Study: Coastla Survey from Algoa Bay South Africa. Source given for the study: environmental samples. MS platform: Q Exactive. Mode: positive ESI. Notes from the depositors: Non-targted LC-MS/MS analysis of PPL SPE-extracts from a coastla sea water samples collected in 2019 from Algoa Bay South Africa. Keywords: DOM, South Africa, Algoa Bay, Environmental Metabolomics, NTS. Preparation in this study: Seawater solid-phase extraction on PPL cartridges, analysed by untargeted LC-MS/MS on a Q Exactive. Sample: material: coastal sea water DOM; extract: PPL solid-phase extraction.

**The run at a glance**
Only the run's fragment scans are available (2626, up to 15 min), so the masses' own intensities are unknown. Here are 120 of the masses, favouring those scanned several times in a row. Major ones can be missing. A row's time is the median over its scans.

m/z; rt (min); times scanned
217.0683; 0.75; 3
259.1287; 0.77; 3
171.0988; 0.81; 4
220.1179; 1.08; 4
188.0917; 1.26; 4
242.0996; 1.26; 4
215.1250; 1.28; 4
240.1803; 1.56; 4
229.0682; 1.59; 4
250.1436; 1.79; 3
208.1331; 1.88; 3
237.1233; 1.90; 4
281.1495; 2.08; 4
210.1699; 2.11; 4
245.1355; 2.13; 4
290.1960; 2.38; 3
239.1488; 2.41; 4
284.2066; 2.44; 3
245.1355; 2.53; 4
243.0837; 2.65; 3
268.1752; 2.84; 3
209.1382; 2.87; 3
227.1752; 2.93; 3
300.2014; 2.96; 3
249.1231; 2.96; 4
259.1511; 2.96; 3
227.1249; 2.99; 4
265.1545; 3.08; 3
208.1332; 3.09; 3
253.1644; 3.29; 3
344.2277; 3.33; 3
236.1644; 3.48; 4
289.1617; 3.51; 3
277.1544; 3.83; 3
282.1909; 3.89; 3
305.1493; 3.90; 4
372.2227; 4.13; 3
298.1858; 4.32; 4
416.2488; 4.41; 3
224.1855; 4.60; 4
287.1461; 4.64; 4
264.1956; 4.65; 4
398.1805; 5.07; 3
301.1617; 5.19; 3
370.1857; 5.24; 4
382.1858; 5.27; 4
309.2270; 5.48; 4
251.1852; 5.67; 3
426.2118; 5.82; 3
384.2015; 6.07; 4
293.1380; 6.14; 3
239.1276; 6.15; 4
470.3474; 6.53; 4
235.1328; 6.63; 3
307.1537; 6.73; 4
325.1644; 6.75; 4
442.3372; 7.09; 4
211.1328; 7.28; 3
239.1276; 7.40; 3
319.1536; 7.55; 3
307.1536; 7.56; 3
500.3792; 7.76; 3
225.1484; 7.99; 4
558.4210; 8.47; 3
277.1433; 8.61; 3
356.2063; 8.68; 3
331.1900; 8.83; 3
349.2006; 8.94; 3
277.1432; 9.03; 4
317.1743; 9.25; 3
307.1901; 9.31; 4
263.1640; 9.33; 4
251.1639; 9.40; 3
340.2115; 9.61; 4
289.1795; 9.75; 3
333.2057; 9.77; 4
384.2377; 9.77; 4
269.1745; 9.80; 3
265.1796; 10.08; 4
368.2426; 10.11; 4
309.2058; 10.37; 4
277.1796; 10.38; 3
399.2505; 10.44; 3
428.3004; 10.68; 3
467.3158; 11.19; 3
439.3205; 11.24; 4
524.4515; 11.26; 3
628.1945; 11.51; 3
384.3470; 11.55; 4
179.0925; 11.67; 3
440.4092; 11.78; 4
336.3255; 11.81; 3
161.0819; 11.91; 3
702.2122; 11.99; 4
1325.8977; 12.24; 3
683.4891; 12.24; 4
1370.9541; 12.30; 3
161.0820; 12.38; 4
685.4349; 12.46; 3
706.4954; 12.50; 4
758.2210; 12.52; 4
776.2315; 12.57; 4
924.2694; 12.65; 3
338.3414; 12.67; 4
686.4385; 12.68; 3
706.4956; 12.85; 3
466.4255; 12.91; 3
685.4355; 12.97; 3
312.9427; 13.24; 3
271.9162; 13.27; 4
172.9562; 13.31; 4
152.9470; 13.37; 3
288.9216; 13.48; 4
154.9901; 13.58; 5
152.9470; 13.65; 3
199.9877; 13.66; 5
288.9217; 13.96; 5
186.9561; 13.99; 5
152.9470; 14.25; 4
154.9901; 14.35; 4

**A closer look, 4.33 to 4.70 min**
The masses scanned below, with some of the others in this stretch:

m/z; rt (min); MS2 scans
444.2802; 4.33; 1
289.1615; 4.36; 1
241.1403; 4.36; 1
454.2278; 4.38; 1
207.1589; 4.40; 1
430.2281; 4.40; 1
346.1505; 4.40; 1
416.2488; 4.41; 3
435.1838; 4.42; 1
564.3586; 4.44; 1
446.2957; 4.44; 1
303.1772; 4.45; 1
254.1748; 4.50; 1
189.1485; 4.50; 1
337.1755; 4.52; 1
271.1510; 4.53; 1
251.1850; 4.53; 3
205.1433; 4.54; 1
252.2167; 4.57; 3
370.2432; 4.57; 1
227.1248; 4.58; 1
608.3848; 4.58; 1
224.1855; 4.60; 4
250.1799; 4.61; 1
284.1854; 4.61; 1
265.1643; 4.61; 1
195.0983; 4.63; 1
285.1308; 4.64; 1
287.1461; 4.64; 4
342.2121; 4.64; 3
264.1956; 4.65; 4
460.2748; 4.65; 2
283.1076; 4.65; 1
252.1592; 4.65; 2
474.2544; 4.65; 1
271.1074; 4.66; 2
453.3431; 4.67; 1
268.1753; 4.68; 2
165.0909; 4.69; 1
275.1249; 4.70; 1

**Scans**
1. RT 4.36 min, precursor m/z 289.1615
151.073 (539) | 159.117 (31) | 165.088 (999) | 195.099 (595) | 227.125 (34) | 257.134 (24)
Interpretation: Composition C10H21N6O4+; not identified further. Estimated probability 0.95.
Fragment ions:
195.099 C7H11N6O+

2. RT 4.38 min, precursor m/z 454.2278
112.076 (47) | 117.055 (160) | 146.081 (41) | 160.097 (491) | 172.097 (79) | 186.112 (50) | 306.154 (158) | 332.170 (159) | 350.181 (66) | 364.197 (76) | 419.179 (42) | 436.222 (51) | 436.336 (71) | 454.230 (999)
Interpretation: Likely formula C19H35NO11 ([M+H]+, ion C19H36NO11+). Estimated probability 0.89. Class: Carboxylic acids and derivatives.
Fragment ions:
454.230 precursor
364.197 C16H30NO8+ (loss of C3H6O3)
350.181 C15H28NO8+
332.170 C15H26NO7+
306.154 C13H24NO7+
186.112 C9H16NO3+
172.097 C8H14NO3+
160.097 C7H14NO3+
146.081 C6H12NO3+
117.055 C5H9O3+
112.076 C6H10NO+

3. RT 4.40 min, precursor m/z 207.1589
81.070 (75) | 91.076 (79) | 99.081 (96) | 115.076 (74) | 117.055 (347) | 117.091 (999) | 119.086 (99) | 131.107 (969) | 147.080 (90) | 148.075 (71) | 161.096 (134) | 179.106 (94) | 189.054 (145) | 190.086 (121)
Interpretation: Likely formula C10H22O4 ([M+H]+, ion C10H23O4+). Estimated probability 0.94.
Fragment ions:
131.107 C7H15O2+ (loss of C3H8O2)
119.086 C9H11+
117.091 C6H13O2+ (loss of C4H10O2)
99.081 C6H11O+
91.076 C4H11O2+
81.070 C6H9+

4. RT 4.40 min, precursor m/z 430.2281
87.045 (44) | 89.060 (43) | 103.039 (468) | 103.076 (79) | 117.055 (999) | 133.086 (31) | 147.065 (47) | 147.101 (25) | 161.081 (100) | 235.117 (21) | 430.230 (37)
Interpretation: [M+NH4]+ of C17H32O11, probably COC(=O)COCCOCCOCCOCCOCCOCCOCC(=O)O. Estimated probability 0.74. Class: Carboxylic acids and derivatives.
Fragment ions:
430.230 precursor
161.081 C7H13O4+ (piece *CCOCCOCC(=O)OC)
147.065 C6H11O4+
117.055 C5H9O3+ (piece *CCOCC(=O)OC)
103.076 C5H11O2+
103.039 C4H7O3+
89.060 C4H9O2+
87.045 C4H7O2+
Chance of each structure for C17H32O11 [M+NH4]+:
COC(=O)COCCOCCOCCOCCOCCOCCOCC(=O)O: 74%
not listed: 26%

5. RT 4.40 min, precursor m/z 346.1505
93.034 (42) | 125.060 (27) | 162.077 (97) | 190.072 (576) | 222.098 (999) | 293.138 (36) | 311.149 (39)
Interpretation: Small ions: 162.077 C7H8N5+. Ranked ion formulas (unconfirmed): C16H20N5O4+ 0.45; C16H28NO3S2+ 0.41. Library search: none.

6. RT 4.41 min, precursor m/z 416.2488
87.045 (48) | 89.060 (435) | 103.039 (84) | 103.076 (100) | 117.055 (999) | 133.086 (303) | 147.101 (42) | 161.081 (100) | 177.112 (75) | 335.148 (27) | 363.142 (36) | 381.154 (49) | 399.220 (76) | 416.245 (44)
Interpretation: Tentatively COC(=O)COCCOCCOCCOCCOCCOCCOCCO or a related isomer (C17H34O10, [M+NH4]+). Estimated probability 0.52.
Fragment ions:
416.245 precursor
177.112 C8H17O4+
161.081 C7H13O4+
147.101 C7H15O3+
117.055 C5H9O3+
103.076 C5H11O2+
103.039 C4H7O3+
89.060 C4H9O2+
87.045 C4H7O2+
Chance of each structure for C17H34O10 [M+NH4]+:
COC(=O)COCCOCCOCCOCCOCCOCCOCCO: 38%
not listed: 62%

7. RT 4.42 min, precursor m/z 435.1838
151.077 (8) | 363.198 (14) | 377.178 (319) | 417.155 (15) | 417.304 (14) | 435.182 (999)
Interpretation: Comes out with scan 4, and together they fit one molecule, C17H32O11, as [M+NH4]+ there and [M+Na]+ here. [M+Na]+ of C17H32O11; best candidate, uncertain: COC(=O)COCCOCCOCCOCCOCCOCCOCC(=O)O. This ion alone may not settle the call. Estimated probability 0.69.
Fragment ions:
435.182 precursor
377.178 C15H30NaO9+ (loss of C2H2O2)

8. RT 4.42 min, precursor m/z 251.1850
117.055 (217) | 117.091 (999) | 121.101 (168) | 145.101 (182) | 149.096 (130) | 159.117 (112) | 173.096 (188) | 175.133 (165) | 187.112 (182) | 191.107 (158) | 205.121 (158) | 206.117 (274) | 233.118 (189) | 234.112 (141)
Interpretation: Small ions: 117.091 C6H13O2+. Ranked ion formulas (unconfirmed): C12H27O5+ 0.35. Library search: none.

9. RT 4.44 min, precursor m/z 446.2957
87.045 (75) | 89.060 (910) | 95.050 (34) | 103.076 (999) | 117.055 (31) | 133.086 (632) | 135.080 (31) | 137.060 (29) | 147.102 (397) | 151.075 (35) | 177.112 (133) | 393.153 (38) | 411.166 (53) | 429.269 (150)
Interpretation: Likely formula C19H40O10 ([M+NH4]+, ion C19H44NO10+). Estimated probability 0.95. Class: Organooxygen compounds.
Fragment ions:
429.269 C19H41O10+ (loss of NH3)
177.112 C8H17O4+
147.102 C7H15O3+
103.076 C5H11O2+
89.060 C4H9O2+
87.045 C4H7O2+
Chance of each structure for C19H40O10 [M+NH4]+:
nonaethylene glycol monomethyl ether, COCCOCCOCCOCCOCCOCCOCCOCCOCCO: 50%
not listed: 50%

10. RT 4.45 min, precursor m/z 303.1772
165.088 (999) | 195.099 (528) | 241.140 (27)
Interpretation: Composition C11H23N6O4+; not identified further. Estimated probability 0.90.
Fragment ions:
165.088 C6H9N6+

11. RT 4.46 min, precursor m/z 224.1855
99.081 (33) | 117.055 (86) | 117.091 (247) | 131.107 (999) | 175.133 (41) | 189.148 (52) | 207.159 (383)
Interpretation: Likely formula C10H22O4 ([M+NH4]+, ion C10H26NO4+). Estimated probability 0.99. Class: Organooxygen compounds.
Fragment ions:
207.159 C10H23O4+ (loss of NH3)
189.148 C10H21O3+ (loss of H2O + NH3)
175.133 C9H19O3+
131.107 C7H15O2+
117.091 C6H13O2+
117.055 C5H9O3+
Chance of each structure for C10H22O4 [M+NH4]+:
COCC(C)OCC(C)OCC(C)O: 8%
3-[3-(3-methoxypropoxy)propoxy]propan-1-ol, COCCCOCCCOCCCO: 7%
1-[1-(2-methoxypropoxy)propan-2-yloxy]propan-2-ol, COC(C)COCC(C)OCC(C)O: 7%
1-[2-(2-methoxypropoxy)propoxy]propan-2-ol, COC(C)COC(C)COCC(C)O: 3%
not listed: 75%

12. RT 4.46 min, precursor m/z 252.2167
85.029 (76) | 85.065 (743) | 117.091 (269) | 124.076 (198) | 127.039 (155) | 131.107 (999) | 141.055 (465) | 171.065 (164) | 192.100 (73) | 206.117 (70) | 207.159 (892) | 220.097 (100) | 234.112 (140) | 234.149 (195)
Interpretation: Likely formula C12H26O4 ([M+NH4]+, ion C12H30NO4+). A better scan would help confirm this. Estimated probability 0.85.
Fragment ions:
207.159 C10H23O4+ (loss of C2H7N)
131.107 C7H15O2+
117.091 C6H13O2+
85.065 C5H9O+
85.029 C4H5O2+

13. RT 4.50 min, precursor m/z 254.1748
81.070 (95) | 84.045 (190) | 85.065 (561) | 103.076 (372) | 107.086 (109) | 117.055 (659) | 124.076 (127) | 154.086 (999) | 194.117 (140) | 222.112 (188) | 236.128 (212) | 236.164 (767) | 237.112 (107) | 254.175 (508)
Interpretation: Composition C14H24NO3+; not identified further. Estimated probability 0.99.
Fragment ions:
254.175 precursor
236.164 C14H22NO2+ (loss of H2O)
194.117 C11H16NO2+ (loss of C3H8O)
154.086 C8H12NO2+
124.076 C7H10NO+
117.055 C5H9O3+
107.086 C8H11+
103.076 C5H11O2+
85.065 C5H9O+
84.045 C4H6NO+
81.070 C6H9+

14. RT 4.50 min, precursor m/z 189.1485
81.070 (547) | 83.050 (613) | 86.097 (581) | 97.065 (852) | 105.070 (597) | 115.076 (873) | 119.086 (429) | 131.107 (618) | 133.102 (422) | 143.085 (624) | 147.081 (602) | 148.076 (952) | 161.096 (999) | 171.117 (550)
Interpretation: Small ions: 131.107 C7H15O2+, 115.076 C6H11O2+. No confident formula. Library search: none.

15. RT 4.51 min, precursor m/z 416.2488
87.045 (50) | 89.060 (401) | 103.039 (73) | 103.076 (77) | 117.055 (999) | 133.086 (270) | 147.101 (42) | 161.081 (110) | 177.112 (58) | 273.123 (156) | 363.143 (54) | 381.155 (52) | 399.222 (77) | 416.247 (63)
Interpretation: Tentatively COC(=O)COCCOCCOCCOCCOCCOCCOCCO or a related isomer (C17H34O10, [M+NH4]+). Estimated probability 0.52. Class: Carboxylic acids and derivatives.
Fragment ions:
416.247 precursor
399.222 C17H35O10+ (loss of NH3)
177.112 C8H17O4+
161.081 C7H13O4+
147.101 C7H15O3+
117.055 C5H9O3+
103.076 C5H11O2+
103.039 C4H7O3+
89.060 C4H9O2+
87.045 C4H7O2+
Chance of each structure for C17H34O10 [M+NH4]+:
COC(=O)COCCOCCOCCOCCOCCOCCOCCO: 38%
not listed: 62%

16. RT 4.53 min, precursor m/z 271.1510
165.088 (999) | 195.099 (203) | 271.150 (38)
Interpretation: Tentative composition C10H19N6O3+. This ion alone may not settle the call. Estimated probability 0.88.
Fragment ions:
271.150 precursor
195.099 C7H11N6O+ (loss of C3H8O2)
165.088 C6H9N6+

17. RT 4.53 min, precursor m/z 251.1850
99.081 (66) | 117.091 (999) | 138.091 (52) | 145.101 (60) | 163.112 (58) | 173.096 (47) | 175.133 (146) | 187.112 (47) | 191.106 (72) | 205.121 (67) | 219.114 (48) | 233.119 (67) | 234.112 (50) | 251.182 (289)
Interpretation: Likely formula C12H26O5 ([M+H]+, ion C12H27O5+). Estimated probability 0.99.
Fragment ions:
175.133 C9H19O3+ (loss of C3H8O2)
163.112 C11H15O+
117.091 C6H13O2+
99.081 C6H11O+

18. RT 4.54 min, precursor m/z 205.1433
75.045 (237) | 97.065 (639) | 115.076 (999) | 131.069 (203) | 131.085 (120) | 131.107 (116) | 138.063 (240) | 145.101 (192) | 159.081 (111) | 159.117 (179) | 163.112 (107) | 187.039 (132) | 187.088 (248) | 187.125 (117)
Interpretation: Likely formula C10H20O4 ([M+H]+, ion C10H21O4+). Estimated probability 0.80.
Fragment ions:
131.107 C7H15O2+ (loss of C3H6O2)
115.076 C6H11O2+ (loss of C4H10O2)
97.065 C6H9O+
75.045 C3H7O2+

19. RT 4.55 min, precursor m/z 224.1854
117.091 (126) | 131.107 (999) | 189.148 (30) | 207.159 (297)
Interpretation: Likely formula C10H22O4 ([M+NH4]+, ion C10H26NO4+). Estimated probability 0.99.
Fragment ions:
207.159 C10H23O4+ (loss of NH3)
131.107 C7H15O2+
117.091 C6H13O2+
Chance of each structure for C10H22O4 [M+NH4]+:
COCC(C)OCC(C)OCC(C)O: 8%
3-[3-(3-methoxypropoxy)propoxy]propan-1-ol, COCCCOCCCOCCCO: 7%
1-[1-(2-methoxypropoxy)propan-2-yloxy]propan-2-ol, COC(C)COCC(C)OCC(C)O: 7%
1-[2-(2-methoxypropoxy)propoxy]propan-2-ol, COC(C)COC(C)COCC(C)O: 3%
not listed: 75%

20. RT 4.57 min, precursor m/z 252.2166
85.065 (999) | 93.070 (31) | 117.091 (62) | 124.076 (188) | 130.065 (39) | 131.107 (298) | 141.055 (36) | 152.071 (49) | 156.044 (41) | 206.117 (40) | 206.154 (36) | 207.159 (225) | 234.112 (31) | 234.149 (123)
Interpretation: Likely formula C12H26O4 ([M+NH4]+, ion C12H30NO4+). A better scan would help confirm this. Estimated probability 0.85.
Fragment ions:
207.159 C10H23O4+ (loss of C2H7N)
131.107 C7H15O2+
117.091 C6H13O2+
85.065 C5H9O+

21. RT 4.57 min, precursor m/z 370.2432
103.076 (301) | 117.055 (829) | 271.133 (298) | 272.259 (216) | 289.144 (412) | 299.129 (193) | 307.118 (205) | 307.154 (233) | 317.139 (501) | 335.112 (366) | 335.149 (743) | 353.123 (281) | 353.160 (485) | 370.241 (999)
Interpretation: Small ions: 117.055 C5H9O3+, 103.076 C5H11O2+. No confident formula. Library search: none.

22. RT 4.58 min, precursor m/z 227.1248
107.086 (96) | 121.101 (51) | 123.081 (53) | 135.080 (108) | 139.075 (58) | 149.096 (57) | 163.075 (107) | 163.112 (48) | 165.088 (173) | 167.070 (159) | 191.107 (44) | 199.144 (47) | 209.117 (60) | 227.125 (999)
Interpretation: Comes out with scan 18, and together they fit one molecule, C10H20O4, as [M+H]+ there and [M+Na]+ here. So this ion is probably C10H20NaO4+.
Fragment ions:
227.125 precursor
165.088 C8H14NaO2+ (loss of C2H6O2)
149.096 C10H13O+
139.075 C8H11O2+
135.080 C9H11O+
123.081 C8H11O+
121.101 C9H13+
107.086 C8H11+

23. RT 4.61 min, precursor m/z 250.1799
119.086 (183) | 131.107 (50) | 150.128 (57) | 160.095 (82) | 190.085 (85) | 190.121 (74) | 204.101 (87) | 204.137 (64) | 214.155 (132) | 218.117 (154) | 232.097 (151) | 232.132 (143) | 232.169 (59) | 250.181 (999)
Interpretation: Likely formula C15H23NO2 ([M+H]+, ion C15H24NO2+).

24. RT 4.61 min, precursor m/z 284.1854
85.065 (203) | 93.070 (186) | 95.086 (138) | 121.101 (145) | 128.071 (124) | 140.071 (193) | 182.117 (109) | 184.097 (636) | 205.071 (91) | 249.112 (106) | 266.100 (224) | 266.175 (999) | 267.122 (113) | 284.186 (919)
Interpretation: Composition C15H26NO4+; not identified further. Estimated probability 1.00.
Fragment ions:
284.186 precursor
266.175 C15H24NO3+ (loss of H2O)
184.097 C9H14NO3+
182.117 C10H16NO2+
140.071 C7H10NO2+
128.071 C6H10NO2+
121.101 C9H13+
95.086 C7H11+
93.070 C7H9+
85.065 C5H9O+

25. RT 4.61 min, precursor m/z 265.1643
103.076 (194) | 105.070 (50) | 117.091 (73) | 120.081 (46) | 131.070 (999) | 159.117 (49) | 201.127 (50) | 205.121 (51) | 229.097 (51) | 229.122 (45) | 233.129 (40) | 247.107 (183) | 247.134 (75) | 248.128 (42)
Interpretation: Likely formula C12H24O6 ([M+H]+, ion C12H25O6+). Estimated probability 0.73.
Fragment ions:
131.070 C6H11O3+
117.091 C6H13O2+
105.070 C8H9+
103.076 C5H11O2+
Chance of each structure for C12H24O6 [M+H]+:
18-Crown-6, C1COCCOCCOCCOCCOCCO1: 19%
CC(O)COC(C)COC(C)COC(C)C(=O)O (in silico): 4%
2-[2-(2-hydroxypropoxy)propoxy]propyl 2-hydroxypropanoate, CC(O)COC(C)COC(C)COC(=O)C(C)O: 3%
not listed: 74%

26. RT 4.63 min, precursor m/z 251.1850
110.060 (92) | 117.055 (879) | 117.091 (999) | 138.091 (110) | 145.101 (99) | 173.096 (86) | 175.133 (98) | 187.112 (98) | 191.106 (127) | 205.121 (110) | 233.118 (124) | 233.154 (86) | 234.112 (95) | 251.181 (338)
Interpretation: Likely formula C12H26O5 ([M+H]+, ion C12H27O5+). Estimated probability 0.93. Class: Organooxygen compounds. A better scan would help confirm this.
Fragment ions:
175.133 C9H19O3+ (loss of C3H8O2)
117.091 C6H13O2+
117.055 C5H9O3+
Chance of each structure for C12H26O5 [M+H]+:
CC(O)COCC(C)OC(C)COCC(C)O: 26%
Tetrapropylene glycol, CC(O)COC(C)COC(C)COC(C)CO: 16%
CC(O)COC(C)COCC(C)OCC(C)O: 15%
1-[2-[2-(2-hydroxypropoxy)propoxy]propoxy]propan-2-ol, CC(O)COCC(C)OCC(C)OCC(C)O: 8%
3-[3-[3-(3-hydroxypropoxy)propoxy]propoxy]propan-1-ol, OCCCOCCCOCCCOCCCO: 8%
not listed: 27%

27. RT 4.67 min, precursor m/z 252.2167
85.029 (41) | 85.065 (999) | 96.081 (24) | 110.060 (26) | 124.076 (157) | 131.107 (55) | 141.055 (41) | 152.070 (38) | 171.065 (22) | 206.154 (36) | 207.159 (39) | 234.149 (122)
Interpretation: Tentative composition C12H30NO4+. A better scan would help confirm this. Estimated probability 0.72.
Fragment ions:
131.107 C7H15O2+
85.065 C5H9O+
85.029 C4H5O2+

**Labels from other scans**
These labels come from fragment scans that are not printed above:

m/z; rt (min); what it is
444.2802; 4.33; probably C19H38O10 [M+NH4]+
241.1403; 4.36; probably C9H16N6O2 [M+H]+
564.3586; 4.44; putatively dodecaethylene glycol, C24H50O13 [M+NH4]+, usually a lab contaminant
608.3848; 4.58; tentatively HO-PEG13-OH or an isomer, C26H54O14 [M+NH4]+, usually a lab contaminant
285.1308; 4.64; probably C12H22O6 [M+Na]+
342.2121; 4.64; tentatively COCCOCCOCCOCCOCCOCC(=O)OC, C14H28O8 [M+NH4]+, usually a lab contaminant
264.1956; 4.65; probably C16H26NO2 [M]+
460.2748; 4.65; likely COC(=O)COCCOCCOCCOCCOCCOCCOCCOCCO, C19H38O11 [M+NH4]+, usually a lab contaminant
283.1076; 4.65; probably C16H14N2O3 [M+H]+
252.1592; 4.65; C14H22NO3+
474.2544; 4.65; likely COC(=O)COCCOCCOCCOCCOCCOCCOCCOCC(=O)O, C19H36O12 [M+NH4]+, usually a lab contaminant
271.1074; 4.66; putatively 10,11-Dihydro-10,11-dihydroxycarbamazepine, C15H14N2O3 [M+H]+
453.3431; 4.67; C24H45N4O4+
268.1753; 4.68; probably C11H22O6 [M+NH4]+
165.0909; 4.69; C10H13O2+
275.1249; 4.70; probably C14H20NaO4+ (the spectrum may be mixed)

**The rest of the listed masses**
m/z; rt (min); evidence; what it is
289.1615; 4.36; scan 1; C10H21N6O4+
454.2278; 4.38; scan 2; probably C19H35NO11 [M+H]+
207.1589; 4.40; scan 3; probably C10H22O4 [M+H]+
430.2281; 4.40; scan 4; likely COC(=O)COCCOCCOCCOCCOCCOCCOCC(=O)O, C17H32O11 [M+NH4]+, usually a lab contaminant
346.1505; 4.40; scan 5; unknown
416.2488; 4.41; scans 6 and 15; tentatively COC(=O)COCCOCCOCCOCCOCCOCCOCCO or an isomer, C17H34O10 [M+NH4]+, usually a lab contaminant
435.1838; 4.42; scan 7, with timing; probably [M+Na]+ of the molecule that gives 430.2281 (likely COC(=O)COCCOCCOCCOCCOCCOCCOCC(=O)O), usually a lab contaminant
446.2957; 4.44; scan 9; probably C19H40O10 [M+NH4]+, in a PEG-type series, so probably a contaminant
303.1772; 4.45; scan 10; C11H23N6O4+
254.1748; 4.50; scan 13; C14H24NO3+
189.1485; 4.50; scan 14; unknown
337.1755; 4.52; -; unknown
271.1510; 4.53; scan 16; tentatively C10H19N6O3+
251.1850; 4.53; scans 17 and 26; probably C12H26O5 [M+H]+
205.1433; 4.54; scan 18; probably C10H20O4 [M+H]+
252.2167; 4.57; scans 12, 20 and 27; probably C12H26O4 [M+NH4]+
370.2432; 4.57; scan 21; unknown
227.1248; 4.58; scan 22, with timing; probably [M+Na]+ of the molecule that gives 205.1433 (C10H20O4)
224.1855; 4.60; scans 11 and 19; probably C10H22O4 [M+NH4]+
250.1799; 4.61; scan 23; probably C15H23NO2 [M+H]+
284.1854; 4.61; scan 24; C15H26NO4+
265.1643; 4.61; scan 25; probably C12H24O6 [M+H]+
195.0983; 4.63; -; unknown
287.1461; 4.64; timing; probably [M+Na]+ of the molecule that gives 265.1643 (C12H24O6)

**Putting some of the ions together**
- At 4.40 min, 2 masses probably come from one molecule, likely COC(=O)COCCOCCOCCOCCOCCOCCOCC(=O)O (C17H32O11), usually a lab contaminant: 430.2281 [M+NH4]+ and 435.1838 [M+Na]+.
- At 4.54 min, 2 masses probably come from one molecule, C10H20O4: 205.1433 [M+H]+ and 227.1248 [M+Na]+.
- At 4.61 min, 2 masses probably come from one molecule, C12H24O6: 265.1643 [M+H]+ and 287.1461 [M+Na]+.